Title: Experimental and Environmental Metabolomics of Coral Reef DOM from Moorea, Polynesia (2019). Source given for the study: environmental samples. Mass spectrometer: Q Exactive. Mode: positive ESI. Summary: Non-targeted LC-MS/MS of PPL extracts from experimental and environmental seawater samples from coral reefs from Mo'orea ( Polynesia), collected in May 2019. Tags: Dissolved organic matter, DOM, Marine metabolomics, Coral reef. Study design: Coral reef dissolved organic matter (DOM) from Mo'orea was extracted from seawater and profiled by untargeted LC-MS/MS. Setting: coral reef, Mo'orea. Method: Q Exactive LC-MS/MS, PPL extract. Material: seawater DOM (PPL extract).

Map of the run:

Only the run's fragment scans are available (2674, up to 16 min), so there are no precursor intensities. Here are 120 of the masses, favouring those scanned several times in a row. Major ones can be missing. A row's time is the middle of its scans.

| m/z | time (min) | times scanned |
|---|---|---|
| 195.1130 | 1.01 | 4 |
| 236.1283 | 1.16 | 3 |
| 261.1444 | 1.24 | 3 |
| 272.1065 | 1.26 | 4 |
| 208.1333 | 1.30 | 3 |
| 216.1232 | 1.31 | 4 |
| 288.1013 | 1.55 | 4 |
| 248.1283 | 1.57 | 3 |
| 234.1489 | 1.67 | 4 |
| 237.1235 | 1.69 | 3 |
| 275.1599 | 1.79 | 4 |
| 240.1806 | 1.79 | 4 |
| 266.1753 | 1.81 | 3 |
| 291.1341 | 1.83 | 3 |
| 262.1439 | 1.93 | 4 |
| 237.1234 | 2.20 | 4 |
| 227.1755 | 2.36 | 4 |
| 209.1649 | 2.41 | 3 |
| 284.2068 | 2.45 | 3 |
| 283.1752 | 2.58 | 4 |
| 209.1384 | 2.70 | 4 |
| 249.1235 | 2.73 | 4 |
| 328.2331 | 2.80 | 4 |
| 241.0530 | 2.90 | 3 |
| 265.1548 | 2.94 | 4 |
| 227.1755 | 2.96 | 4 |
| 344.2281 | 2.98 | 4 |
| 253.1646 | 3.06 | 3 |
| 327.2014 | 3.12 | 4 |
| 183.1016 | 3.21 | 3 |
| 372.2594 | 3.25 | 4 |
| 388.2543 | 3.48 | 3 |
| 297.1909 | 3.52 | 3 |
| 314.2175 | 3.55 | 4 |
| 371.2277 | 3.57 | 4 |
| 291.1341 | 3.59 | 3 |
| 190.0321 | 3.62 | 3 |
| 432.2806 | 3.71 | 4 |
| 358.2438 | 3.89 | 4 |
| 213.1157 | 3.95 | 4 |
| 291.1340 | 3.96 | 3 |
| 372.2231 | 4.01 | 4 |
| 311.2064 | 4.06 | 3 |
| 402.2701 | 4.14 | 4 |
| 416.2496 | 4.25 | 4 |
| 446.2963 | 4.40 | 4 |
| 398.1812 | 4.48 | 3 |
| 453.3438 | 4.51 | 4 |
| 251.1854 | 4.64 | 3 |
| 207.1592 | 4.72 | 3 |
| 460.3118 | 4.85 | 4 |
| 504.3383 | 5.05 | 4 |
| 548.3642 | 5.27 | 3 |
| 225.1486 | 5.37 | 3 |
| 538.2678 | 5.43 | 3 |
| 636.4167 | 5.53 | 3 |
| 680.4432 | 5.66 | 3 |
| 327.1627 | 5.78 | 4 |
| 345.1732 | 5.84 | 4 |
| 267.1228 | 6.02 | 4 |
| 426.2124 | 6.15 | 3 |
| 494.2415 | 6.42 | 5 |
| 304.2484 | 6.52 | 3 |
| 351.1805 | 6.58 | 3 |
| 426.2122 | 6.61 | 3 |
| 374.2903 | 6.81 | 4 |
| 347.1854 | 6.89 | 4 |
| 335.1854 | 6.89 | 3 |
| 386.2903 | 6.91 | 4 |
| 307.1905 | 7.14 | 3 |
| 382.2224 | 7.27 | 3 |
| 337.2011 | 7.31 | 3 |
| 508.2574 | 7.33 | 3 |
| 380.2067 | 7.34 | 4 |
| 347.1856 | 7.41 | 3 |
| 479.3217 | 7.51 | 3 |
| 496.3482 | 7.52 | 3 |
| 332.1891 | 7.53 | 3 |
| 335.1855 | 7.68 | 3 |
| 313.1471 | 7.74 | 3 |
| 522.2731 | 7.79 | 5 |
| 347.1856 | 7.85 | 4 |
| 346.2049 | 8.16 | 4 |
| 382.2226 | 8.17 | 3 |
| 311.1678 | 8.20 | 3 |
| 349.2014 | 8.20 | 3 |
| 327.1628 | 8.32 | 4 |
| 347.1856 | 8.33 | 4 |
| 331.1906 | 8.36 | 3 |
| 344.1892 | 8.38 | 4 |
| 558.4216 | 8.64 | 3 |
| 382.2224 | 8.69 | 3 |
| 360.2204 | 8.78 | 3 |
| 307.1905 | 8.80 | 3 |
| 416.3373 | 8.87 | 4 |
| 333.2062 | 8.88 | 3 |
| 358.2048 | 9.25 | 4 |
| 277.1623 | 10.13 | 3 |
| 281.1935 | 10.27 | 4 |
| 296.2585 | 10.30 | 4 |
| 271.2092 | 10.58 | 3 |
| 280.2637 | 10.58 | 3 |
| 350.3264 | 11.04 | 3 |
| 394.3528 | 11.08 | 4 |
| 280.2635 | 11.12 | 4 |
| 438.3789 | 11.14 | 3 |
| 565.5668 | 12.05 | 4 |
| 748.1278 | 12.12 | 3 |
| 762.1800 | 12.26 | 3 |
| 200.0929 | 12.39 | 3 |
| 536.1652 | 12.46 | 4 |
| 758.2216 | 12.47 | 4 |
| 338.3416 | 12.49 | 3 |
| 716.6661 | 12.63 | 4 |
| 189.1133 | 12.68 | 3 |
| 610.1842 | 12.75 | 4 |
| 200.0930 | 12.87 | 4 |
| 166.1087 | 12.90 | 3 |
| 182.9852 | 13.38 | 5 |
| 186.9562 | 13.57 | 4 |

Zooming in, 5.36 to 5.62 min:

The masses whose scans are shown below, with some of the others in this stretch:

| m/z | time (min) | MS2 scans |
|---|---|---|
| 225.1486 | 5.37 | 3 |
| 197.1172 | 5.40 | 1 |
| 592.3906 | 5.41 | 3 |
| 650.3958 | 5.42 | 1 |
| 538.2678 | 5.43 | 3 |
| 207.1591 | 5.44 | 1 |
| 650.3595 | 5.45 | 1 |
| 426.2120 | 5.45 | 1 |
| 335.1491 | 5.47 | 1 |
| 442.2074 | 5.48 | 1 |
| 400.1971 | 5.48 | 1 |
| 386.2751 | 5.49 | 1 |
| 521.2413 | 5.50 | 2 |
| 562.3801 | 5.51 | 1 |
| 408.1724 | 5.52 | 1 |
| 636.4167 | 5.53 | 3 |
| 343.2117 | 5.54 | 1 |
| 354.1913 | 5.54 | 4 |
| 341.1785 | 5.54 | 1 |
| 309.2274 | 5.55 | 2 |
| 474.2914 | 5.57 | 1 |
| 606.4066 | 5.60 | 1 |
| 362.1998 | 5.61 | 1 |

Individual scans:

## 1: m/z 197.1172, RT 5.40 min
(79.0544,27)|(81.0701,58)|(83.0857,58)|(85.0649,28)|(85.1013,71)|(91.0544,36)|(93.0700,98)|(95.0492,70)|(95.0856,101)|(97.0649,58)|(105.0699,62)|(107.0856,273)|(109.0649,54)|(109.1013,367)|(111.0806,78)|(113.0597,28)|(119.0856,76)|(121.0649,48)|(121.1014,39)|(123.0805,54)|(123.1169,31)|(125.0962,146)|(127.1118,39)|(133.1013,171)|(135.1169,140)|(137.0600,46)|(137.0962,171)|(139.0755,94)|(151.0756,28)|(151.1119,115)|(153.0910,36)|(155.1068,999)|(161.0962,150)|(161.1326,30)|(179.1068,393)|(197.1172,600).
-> Ion formula C11H17O3+; adduct and structure open.
Fragment ions: 81.0701: C6H9+ (loss of C5H8O3); 83.0857: C6H11+ (loss of C5H6O3); 85.1013: C6H13+ (loss of C5H4O3); 93.0700: C7H9+ (loss of C4H8O3); 95.0492: C6H7O+ (loss of C5H10O2); 95.0856: C7H11+ (loss of C4H6O3); 97.0649: C6H9O+ (loss of C5H8O2); 105.0699: C8H9+ (loss of C3H8O3); 107.0856: C8H11+ (loss of C3H6O3); 109.0649: C7H9O+ (loss of C4H8O2); 109.1013: C8H13+ (loss of C3H4O3); 111.0806: C7H11O+ (loss of C4H6O2); 119.0856: C9H11+ (loss of C2H6O3); 121.0649: C8H9O+ (loss of C3H8O2); 123.0805: C8H11O+ (loss of C3H6O2); 125.0962: C8H13O+ (loss of C3H4O2); 133.1013: C10H13+ (loss of CH2O2 + H2O); 135.1169: C10H15+ (loss of CH2O3); 137.0600: C8H9O2+ (loss of C3H8O); 137.0962: C9H13O+ (loss of C2H4O2); 139.0755: C8H11O2+ (loss of C3H6O); 151.1119: C10H15O+ (loss of CH2O2); 155.1068: C9H15O2+ (loss of C2H2O); 161.0962: C11H13O+ (loss of 2 H2O); 179.1068: C11H15O2+ (loss of H2O); 197.1172: C11H17O3+ precursor

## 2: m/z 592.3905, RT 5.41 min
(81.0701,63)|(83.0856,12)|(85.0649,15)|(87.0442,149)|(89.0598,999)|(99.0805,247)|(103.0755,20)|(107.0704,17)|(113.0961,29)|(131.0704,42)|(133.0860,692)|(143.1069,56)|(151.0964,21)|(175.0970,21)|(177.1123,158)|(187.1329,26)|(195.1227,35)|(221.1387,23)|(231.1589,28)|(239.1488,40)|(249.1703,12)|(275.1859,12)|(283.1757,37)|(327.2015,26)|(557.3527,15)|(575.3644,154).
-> Ion C26H58NO13+, likely [M+NH4]+ of C26H54O13; structure open. Likely class: Organooxygen compounds.
Fragment ions: 81.0701: C6H9+; 87.0442: C4H7O2+; 89.0598: C4H9O2+; 99.0805: C6H11O+; 131.0704: C6H11O3+; 133.0860: C6H13O3+; 143.1069: C8H15O2+; 177.1123: C8H17O4+; 575.3644: C26H55O13+ (loss of NH3)

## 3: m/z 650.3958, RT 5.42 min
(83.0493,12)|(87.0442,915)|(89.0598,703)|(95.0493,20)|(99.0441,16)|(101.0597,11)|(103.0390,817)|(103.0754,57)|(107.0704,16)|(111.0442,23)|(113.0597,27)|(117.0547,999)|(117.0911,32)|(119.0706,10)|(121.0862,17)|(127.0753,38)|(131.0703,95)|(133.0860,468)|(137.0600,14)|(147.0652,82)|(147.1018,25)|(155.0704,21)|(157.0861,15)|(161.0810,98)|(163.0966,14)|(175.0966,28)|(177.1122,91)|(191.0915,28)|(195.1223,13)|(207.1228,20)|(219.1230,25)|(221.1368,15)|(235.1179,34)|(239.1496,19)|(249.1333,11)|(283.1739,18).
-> Ion C28H60NO15+, likely [M+NH4]+ of C28H56O15; structure open. Likely class: Carboxylic acids and derivatives.
Fragment ions: 87.0442: C4H7O2+; 89.0598: C4H9O2+; 103.0390: C4H7O3+; 103.0754: C5H11O2+; 117.0547: C5H9O3+; 131.0703: C6H11O3+; 133.0860: C6H13O3+; 147.0652: C6H11O4+; 161.0810: C7H13O4+; 177.1122: C8H17O4+

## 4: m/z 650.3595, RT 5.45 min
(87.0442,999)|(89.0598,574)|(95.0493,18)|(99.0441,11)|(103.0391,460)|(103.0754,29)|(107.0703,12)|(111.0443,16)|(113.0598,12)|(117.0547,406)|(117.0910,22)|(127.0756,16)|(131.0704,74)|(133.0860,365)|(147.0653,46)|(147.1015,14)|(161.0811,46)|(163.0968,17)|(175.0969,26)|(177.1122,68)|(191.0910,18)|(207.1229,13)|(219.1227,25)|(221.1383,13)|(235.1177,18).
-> Ion C27H56NO16+, likely [M+NH4]+ of C27H52O16; structure open. Likely class: Carboxylic acids and derivatives.
Fragment ions: 87.0442: C4H7O2+; 89.0598: C4H9O2+; 103.0391: C4H7O3+; 117.0547: C5H9O3+; 131.0704: C6H11O3+; 133.0860: C6H13O3+; 147.0653: C6H11O4+; 161.0811: C7H13O4+; 177.1122: C8H17O4+

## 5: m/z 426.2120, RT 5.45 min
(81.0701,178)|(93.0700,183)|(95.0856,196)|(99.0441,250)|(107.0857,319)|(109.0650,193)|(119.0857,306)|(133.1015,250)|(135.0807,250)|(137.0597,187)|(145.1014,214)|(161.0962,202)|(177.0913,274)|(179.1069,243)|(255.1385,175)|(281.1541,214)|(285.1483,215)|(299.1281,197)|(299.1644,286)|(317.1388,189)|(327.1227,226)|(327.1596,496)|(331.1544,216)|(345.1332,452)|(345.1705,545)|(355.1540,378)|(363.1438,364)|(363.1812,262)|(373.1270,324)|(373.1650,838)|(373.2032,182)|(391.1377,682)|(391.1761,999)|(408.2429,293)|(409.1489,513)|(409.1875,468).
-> Ion C21H32NO8+, likely [M+NH4]+ of C21H28O8; structure open.
Fragment ions: 81.0701: C6H9+; 93.0700: C7H9+; 95.0856: C7H11+; 99.0441: C5H7O2+; 107.0857: C8H11+; 109.0650: C7H9O+; 119.0857: C9H11+; 133.1015: C10H13+; 135.0807: C9H11O+; 137.0597: C8H9O2+; 145.1014: C11H13+; 161.0962: C11H13O+; 177.0913: C11H13O2+; 179.1069: C11H15O2+; 281.1541: C19H21O2+; 285.1483: C18H21O3+; 299.1281: C18H19O4+; 299.1644: C19H23O3+; 317.1388: C18H21O5+; 327.1227: C19H19O5+; 327.1596: C20H23O4+; 331.1544: C19H23O5+; 345.1332: C19H21O6+; 345.1705: C20H25O5+; 355.1540: C21H23O5+; 363.1438: C19H23O7+; 363.1812: C20H27O6+ (loss of CH5NO2); 373.1650: C21H25O6+ (loss of 2 H2O + NH3); 391.1761: C21H27O7+ (loss of H2O + NH3)

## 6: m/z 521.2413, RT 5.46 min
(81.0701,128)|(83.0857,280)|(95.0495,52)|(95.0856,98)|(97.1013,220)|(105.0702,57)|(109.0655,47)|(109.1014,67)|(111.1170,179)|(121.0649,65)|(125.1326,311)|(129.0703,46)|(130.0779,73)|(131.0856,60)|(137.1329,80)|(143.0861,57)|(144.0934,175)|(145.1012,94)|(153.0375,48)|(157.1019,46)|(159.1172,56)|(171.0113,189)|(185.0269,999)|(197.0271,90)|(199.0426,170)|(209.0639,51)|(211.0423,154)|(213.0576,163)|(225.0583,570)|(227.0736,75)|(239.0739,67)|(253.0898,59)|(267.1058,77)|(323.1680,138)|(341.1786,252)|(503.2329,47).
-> Tentative formulas, best first: C24H41O10S+ 0.22; C26H38N2O7P+ 0.11. Losses from the precursor: C6H12O6 to 341.1786. Small ions: 159.1172 C12H15+, 145.1012 C11H13+, 143.0861 C11H11+, 137.1329 C10H17+, 131.0856 C10H11+, 125.1326 C9H17+, 121.0649 C8H9O+, 111.1170 C8H15+, 109.1014 C8H13+, 105.0702 C8H9+, 97.1013 C7H13+, 95.0856 C7H11+, 95.0495 C6H7O+, 83.0857 C6H11+, 81.0701 C6H9+.

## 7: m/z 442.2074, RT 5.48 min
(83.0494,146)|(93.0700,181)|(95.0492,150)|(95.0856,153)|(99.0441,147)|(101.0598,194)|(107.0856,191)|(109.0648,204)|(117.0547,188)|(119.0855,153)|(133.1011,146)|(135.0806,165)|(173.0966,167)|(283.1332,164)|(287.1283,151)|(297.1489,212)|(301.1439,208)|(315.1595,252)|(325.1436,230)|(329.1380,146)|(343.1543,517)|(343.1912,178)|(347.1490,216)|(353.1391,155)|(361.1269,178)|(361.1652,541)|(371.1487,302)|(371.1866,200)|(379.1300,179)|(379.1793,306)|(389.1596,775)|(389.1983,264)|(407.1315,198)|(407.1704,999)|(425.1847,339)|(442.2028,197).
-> Ion C21H32NO9+, likely [M+NH4]+ of C21H28O9; structure open.
Fragment ions: 83.0494: C5H7O+; 93.0700: C7H9+; 95.0492: C6H7O+; 95.0856: C7H11+; 99.0441: C5H7O2+; 101.0598: C5H9O2+; 107.0856: C8H11+; 109.0648: C7H9O+; 117.0547: C5H9O3+; 119.0855: C9H11+; 133.1011: C10H13+; 135.0806: C9H11O+; 173.0966: C12H13O+; 283.1332: C18H19O3+; 297.1489: C19H21O3+; 301.1439: C18H21O4+; 315.1595: C19H23O4+; 325.1436: C20H21O4+; 329.1380: C19H21O5+; 343.1543: C20H23O5+; 347.1490: C19H23O6+; 353.1391: C21H21O5+; 361.1652: C20H25O6+; 371.1487: C21H23O6+; 389.1596: C21H25O7+ (loss of 2 H2O + NH3); 407.1704: C21H27O8+ (loss of H2O + NH3); 442.2028: C21H32NO9+ precursor

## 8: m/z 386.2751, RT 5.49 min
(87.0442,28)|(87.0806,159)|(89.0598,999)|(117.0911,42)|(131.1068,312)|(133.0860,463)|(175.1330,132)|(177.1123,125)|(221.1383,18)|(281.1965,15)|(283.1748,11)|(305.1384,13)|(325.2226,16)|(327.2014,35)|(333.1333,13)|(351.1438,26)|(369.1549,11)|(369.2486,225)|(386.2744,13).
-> [M+NH4]+ of C17H36O8; best candidate, uncertain: CCCOCCOCCOCCOCCOCCOCCOCCO. Likely class: Organooxygen compounds.
Fragment ions: 87.0806: C5H11O+; 89.0598: C4H9O2+; 117.0911: C6H13O2+; 131.1068: C7H15O2+; 133.0860: C6H13O3+; 175.1330: C9H19O3+; 177.1123: C8H17O4+; 369.2486: C17H37O8+ (loss of NH3); 386.2744: C17H40NO8+ precursor
Chance of each structure for C17H36O8 [M+NH4]+: CCCOCCOCCOCCOCCOCCOCCOCCO: 0.63; CC(C)OCCOCCOCCOCCOCCOCCOCCO: 0.06; other: 0.31

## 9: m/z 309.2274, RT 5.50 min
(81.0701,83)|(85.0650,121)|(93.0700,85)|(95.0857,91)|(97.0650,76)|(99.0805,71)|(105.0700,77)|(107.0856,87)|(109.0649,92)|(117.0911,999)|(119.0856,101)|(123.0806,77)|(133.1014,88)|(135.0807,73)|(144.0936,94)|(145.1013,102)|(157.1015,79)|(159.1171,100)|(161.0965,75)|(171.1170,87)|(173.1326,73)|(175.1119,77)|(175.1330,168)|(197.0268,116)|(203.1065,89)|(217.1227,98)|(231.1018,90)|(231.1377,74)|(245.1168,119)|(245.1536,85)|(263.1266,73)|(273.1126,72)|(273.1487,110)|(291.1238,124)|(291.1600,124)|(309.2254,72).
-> Tentative composition C15H33O6+.
Fragment ions: 81.0701: C6H9+; 85.0650: C5H9O+; 93.0700: C7H9+; 95.0857: C7H11+; 97.0650: C6H9O+; 99.0805: C6H11O+; 105.0700: C8H9+; 107.0856: C8H11+; 109.0649: C7H9O+; 117.0911: C6H13O2+ (loss of C9H20O4); 119.0856: C9H11+; 123.0806: C8H11O+; 133.1014: C10H13+; 135.0807: C9H11O+; 145.1013: C11H13+; 157.1015: C12H13+; 159.1171: C12H15+; 161.0965: C11H13O+; 175.1330: C9H19O3+ (loss of C6H14O3); 309.2254: C15H33O6+ precursor
Chance of each structure for C15H32O6 [M+H]+: PPG (5), CC(O)COC(C)COC(C)COC(C)COC(C)CO: 0.20; CC(O)COC(C)COCC(C)OCC(C)OCC(C)O: 0.04; other: 0.76

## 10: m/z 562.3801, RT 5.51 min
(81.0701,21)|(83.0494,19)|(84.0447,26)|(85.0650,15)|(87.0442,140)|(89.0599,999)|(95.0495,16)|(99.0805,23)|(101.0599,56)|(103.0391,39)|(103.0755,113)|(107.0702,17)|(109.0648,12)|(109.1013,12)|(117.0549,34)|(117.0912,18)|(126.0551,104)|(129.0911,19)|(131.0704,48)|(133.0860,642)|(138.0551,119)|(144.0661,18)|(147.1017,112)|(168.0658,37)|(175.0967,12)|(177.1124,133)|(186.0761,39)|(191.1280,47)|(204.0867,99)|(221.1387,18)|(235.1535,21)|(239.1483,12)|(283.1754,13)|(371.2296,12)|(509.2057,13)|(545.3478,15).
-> Ion C25H56NO12+, likely [M+NH4]+ of C25H52O12; structure open. Likely class: Organooxygen compounds.
Fragment ions: 87.0442: C4H7O2+; 89.0599: C4H9O2+; 101.0599: C5H9O2+; 103.0755: C5H11O2+; 131.0704: C6H11O3+; 133.0860: C6H13O3+; 147.1017: C7H15O3+; 177.1124: C8H17O4+; 191.1280: C9H19O4+; 204.0867: C8H14NO5+
Chance of each structure for C25H52O12 [M+NH4]+: CC(C)OCCOCCOCCOCCOCCOCCOCCOCCOCCOCCOCCO: 0.06; CCOCCOCCOCCOCCOCCOCCOCCOCCOCCOCCOCCOC: 0.05; CC(COCCOCCOCCOCCOCCO)OCC(C)OCC(C)OCCOCCOCCO (in silico): 0.04; other: 0.85

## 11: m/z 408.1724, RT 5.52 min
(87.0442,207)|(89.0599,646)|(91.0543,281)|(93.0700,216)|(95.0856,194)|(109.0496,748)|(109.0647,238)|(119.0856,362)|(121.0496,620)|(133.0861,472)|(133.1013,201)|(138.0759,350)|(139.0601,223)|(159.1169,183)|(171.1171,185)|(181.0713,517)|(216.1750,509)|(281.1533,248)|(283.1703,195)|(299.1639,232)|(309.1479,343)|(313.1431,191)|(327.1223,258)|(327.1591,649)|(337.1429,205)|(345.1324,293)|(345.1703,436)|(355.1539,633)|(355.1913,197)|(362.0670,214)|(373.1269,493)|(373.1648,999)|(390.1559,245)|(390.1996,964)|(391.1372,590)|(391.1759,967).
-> Small ions: 171.1171 C13H15+, 159.1169 C12H15+, 133.1013 C10H13+, 133.0861 C6H13O3+, 121.0496 C4H9O4+, 119.0856 C9H11+, 109.0647 C7H9O+, 109.0496 C3H9O4+, 95.0856 C7H11+, 93.0700 C7H9+, 91.0543 C7H7+, 89.0599 C4H9O2+, 87.0442 C4H7O2+.

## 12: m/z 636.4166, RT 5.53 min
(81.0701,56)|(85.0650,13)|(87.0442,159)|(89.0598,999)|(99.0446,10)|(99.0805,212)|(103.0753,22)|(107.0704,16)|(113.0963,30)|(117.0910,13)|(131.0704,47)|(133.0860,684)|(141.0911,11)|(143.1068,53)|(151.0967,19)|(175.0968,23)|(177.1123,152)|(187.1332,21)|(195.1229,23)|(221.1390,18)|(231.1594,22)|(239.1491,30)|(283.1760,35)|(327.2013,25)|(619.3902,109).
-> Ion C28H62NO14+, likely [M+NH4]+ of C28H58O14; structure open.
Fragment ions: 81.0701: C6H9+; 87.0442: C4H7O2+; 89.0598: C4H9O2+; 99.0805: C6H11O+; 131.0704: C6H11O3+; 133.0860: C6H13O3+; 143.1068: C8H15O2+; 177.1123: C8H17O4+; 619.3902: C28H59O14+ (loss of NH3)

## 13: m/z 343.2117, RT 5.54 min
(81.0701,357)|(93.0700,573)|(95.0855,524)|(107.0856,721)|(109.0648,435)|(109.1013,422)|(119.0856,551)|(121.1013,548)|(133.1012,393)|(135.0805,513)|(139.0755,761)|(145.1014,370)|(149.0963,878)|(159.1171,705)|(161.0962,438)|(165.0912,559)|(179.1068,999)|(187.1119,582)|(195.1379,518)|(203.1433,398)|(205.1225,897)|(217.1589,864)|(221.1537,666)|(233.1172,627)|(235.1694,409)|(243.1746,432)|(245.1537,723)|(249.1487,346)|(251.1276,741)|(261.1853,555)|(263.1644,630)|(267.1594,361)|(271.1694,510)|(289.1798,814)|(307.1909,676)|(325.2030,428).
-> Ion formula C18H31O6+; adduct and structure open.
Fragment ions: 81.0701: C6H9+; 93.0700: C7H9+; 95.0855: C7H11+; 107.0856: C8H11+; 109.0648: C7H9O+; 109.1013: C8H13+; 119.0856: C9H11+; 133.1012: C10H13+; 135.0805: C9H11O+; 139.0755: C8H11O2+; 145.1014: C11H13+; 149.0963: C10H13O+ (loss of C8H18O5); 159.1171: C12H15+; 161.0962: C11H13O+; 165.0912: C10H13O2+ (loss of C8H18O4); 179.1068: C11H15O2+ (loss of C7H16O4); 187.1119: C13H15O+; 195.1379: C12H19O2+ (loss of C6H12O4); 217.1589: C15H21O+; 221.1537: C14H21O2+ (loss of C4H10O4); 235.1694: C15H23O2+ (loss of C3H8O4); 243.1746: C17H23O+; 245.1537: C16H21O2+; 249.1487: C15H21O3+; 261.1853: C17H25O2+; 263.1644: C16H23O3+; 267.1594: C15H23O4+ (loss of C3H8O2); 271.1694: C18H23O2+; 289.1798: C18H25O3+ (loss of 3 H2O); 307.1909: C18H27O4+ (loss of 2 H2O)

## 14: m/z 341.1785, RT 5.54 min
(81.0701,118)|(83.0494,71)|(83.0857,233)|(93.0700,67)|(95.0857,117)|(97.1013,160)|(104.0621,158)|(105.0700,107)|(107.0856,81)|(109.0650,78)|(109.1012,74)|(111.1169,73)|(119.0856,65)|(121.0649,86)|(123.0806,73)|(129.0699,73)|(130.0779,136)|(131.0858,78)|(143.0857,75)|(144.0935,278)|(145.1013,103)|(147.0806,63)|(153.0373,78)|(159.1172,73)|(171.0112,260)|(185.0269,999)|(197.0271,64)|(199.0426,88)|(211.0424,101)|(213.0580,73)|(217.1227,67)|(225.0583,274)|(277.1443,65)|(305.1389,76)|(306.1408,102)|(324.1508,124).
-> Tentative composition C18H29O4S+.
Fragment ions: 81.0701: C6H9+; 83.0494: C5H7O+; 83.0857: C6H11+; 93.0700: C7H9+; 95.0857: C7H11+; 97.1013: C7H13+; 104.0621: C8H8+•; 105.0700: C8H9+; 107.0856: C8H11+; 109.0650: C7H9O+; 109.1012: C8H13+; 111.1169: C8H15+; 119.0856: C9H11+; 121.0649: C8H9O+; 123.0806: C8H11O+; 129.0699: C10H9+; 130.0779: C10H10+•; 131.0858: C10H11+; 143.0857: C11H11+; 144.0935: C11H12+•; 145.1013: C11H13+ (loss of C7H16O4S); 147.0806: C10H11O+ (loss of C8H18O3S); 153.0373: C8H9OS+ (loss of C10H20O3); 159.1172: C12H15+ (loss of C6H14O4S); 171.0112: C7H7O3S+ (loss of C11H22O); 185.0269: C8H9O3S+ (loss of C10H20O); 197.0271: C9H9O3S+ (loss of C9H20O); 199.0426: C9H11O3S+ (loss of C9H18O); 211.0424: C10H11O3S+ (loss of C8H18O); 213.0580: C10H13O3S+ (loss of C8H16O); 217.1227: C14H17O2+; 225.0583: C11H13O3S+ (loss of C7H16O); 277.1443: C16H21O4+

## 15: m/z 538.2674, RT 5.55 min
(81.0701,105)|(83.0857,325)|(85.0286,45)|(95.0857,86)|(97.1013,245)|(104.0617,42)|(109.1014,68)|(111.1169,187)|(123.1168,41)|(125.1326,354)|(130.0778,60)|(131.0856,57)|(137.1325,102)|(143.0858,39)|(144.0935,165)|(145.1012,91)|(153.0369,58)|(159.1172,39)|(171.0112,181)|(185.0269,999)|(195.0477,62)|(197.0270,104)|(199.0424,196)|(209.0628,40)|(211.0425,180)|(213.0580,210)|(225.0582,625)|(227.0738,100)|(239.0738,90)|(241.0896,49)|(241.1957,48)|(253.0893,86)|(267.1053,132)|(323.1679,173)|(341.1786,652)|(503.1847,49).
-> Small ions: 145.1012 C11H13+, 137.1325 C10H17+, 131.0856 C10H11+, 125.1326 C9H17+, 111.1169 C8H15+, 109.1014 C8H13+, 97.1013 C7H13+, 95.0857 C7H11+, 83.0857 C6H11+, 81.0701 C6H9+.

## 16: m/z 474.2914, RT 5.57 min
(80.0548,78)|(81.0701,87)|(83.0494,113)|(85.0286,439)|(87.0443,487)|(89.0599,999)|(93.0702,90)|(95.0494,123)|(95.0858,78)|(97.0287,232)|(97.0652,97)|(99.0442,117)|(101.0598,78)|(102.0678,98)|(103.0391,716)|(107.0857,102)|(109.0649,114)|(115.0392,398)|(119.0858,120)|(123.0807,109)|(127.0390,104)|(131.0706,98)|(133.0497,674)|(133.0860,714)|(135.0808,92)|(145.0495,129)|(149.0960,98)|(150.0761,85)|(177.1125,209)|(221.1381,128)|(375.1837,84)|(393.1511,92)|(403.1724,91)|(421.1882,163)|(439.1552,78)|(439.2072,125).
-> Ion C20H44NO11+, likely [M+NH4]+ of C20H40O11; structure open. This scan alone may not settle the call.
Fragment ions: 81.0701: C6H9+; 83.0494: C5H7O+; 85.0286: C4H5O2+; 87.0443: C4H7O2+; 89.0599: C4H9O2+; 93.0702: C7H9+; 95.0494: C6H7O+; 95.0858: C7H11+; 97.0287: C5H5O2+; 97.0652: C6H9O+; 99.0442: C5H7O2+; 101.0598: C5H9O2+; 103.0391: C4H7O3+; 107.0857: C8H11+; 109.0649: C7H9O+; 115.0392: C5H7O3+; 119.0858: C9H11+; 123.0807: C8H11O+; 127.0390: C6H7O3+; 131.0706: C6H11O3+; 133.0497: C5H9O4+; 133.0860: C6H13O3+; 135.0808: C9H11O+; 145.0495: C6H9O4+; 149.0960: C10H13O+; 150.0761: C5H12NO4+; 177.1125: C8H17O4+; 221.1381: C10H21O5+
Chance of each structure for C20H40O11 [M+NH4]+: CC(=O)OCCOCCOCCOCCOCCOCCOCCOCCOCCO (in silico): 0.18; other: 0.82

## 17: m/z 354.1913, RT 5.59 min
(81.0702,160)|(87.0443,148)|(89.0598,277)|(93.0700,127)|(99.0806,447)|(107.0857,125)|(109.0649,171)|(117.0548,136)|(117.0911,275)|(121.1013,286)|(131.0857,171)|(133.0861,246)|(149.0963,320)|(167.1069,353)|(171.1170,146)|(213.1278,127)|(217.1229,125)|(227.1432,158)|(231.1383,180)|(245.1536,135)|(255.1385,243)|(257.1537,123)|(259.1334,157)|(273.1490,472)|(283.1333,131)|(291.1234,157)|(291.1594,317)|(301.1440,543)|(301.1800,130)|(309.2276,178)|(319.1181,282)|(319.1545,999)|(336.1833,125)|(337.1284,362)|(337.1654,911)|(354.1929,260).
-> Ion formula C18H28NO6+; adduct and structure open.
Fragment ions: 81.0702: C6H9+; 87.0443: C4H7O2+; 89.0598: C4H9O2+; 93.0700: C7H9+; 99.0806: C6H11O+; 107.0857: C8H11+; 109.0649: C7H9O+; 117.0548: C5H9O3+; 117.0911: C6H13O2+; 131.0857: C10H11+; 133.0861: C6H13O3+; 149.0963: C10H13O+; 167.1069: C10H15O2+ (loss of C8H13NO4); 171.1170: C13H15+ (loss of C5H13NO6); 213.1278: C15H17O+; 217.1229: C14H17O2+ (loss of C4H11NO4); 227.1432: C16H19O+; 231.1383: C15H19O2+ (loss of C3H9NO4); 245.1536: C16H21O2+ (loss of C2H7NO4); 255.1385: C17H19O2+; 257.1537: C17H21O2+; 259.1334: C16H19O3+; 273.1490: C17H21O3+; 283.1333: C18H19O3+; 291.1234: C16H19O5+; 291.1594: C17H23O4+ (loss of CH5NO2); 301.1440: C18H21O4+ (loss of 2 H2O + NH3); 319.1545: C18H23O5+ (loss of H2O + NH3); 337.1654: C18H25O6+ (loss of NH3); 354.1929: C18H28NO6+ precursor

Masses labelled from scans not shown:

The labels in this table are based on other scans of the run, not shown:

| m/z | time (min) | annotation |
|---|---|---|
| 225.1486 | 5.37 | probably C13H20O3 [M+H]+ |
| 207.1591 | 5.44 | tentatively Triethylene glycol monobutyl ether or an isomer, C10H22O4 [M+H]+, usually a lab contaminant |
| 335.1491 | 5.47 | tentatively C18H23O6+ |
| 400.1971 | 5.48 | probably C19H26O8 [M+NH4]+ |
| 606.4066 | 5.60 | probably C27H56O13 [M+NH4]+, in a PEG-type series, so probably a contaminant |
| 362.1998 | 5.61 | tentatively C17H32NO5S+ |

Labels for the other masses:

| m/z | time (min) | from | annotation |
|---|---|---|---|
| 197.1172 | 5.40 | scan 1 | C11H17O3+ |
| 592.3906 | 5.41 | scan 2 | probably C26H54O13 [M+NH4]+, in a PEG-type series, so probably a contaminant |
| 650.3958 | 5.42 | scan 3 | probably C28H56O15 [M+NH4]+, in a PEG-type series, so probably a contaminant |
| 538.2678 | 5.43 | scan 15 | unlabelled |
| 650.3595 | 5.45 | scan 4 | probably C27H52O16 [M+NH4]+, in a PEG-type series, so probably a contaminant |
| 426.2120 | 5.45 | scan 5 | probably C21H28O8 [M+NH4]+ |
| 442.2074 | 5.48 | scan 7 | probably C21H28O9 [M+NH4]+ |
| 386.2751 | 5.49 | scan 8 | tentatively CCCOCCOCCOCCOCCOCCOCCOCCO, C17H36O8 [M+NH4]+, usually a lab contaminant |
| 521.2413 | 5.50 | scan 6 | unlabelled |
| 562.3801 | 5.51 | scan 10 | probably C25H52O12 [M+NH4]+, in a PEG-type series, so probably a contaminant |
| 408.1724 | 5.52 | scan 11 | unlabelled |
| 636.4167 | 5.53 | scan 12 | probably C28H58O14 [M+NH4]+, in a PEG-type series, so probably a contaminant |
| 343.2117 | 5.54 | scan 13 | C18H31O6+ |
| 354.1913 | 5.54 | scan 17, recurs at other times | C18H28NO6+ (perhaps background, or a peak's tail) |
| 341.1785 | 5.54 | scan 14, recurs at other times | tentatively C18H29O4S+ (perhaps background, or a peak's tail) |
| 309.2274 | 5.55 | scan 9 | tentatively C15H33O6+ |
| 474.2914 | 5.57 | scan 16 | probably C20H40O11 [M+NH4]+ |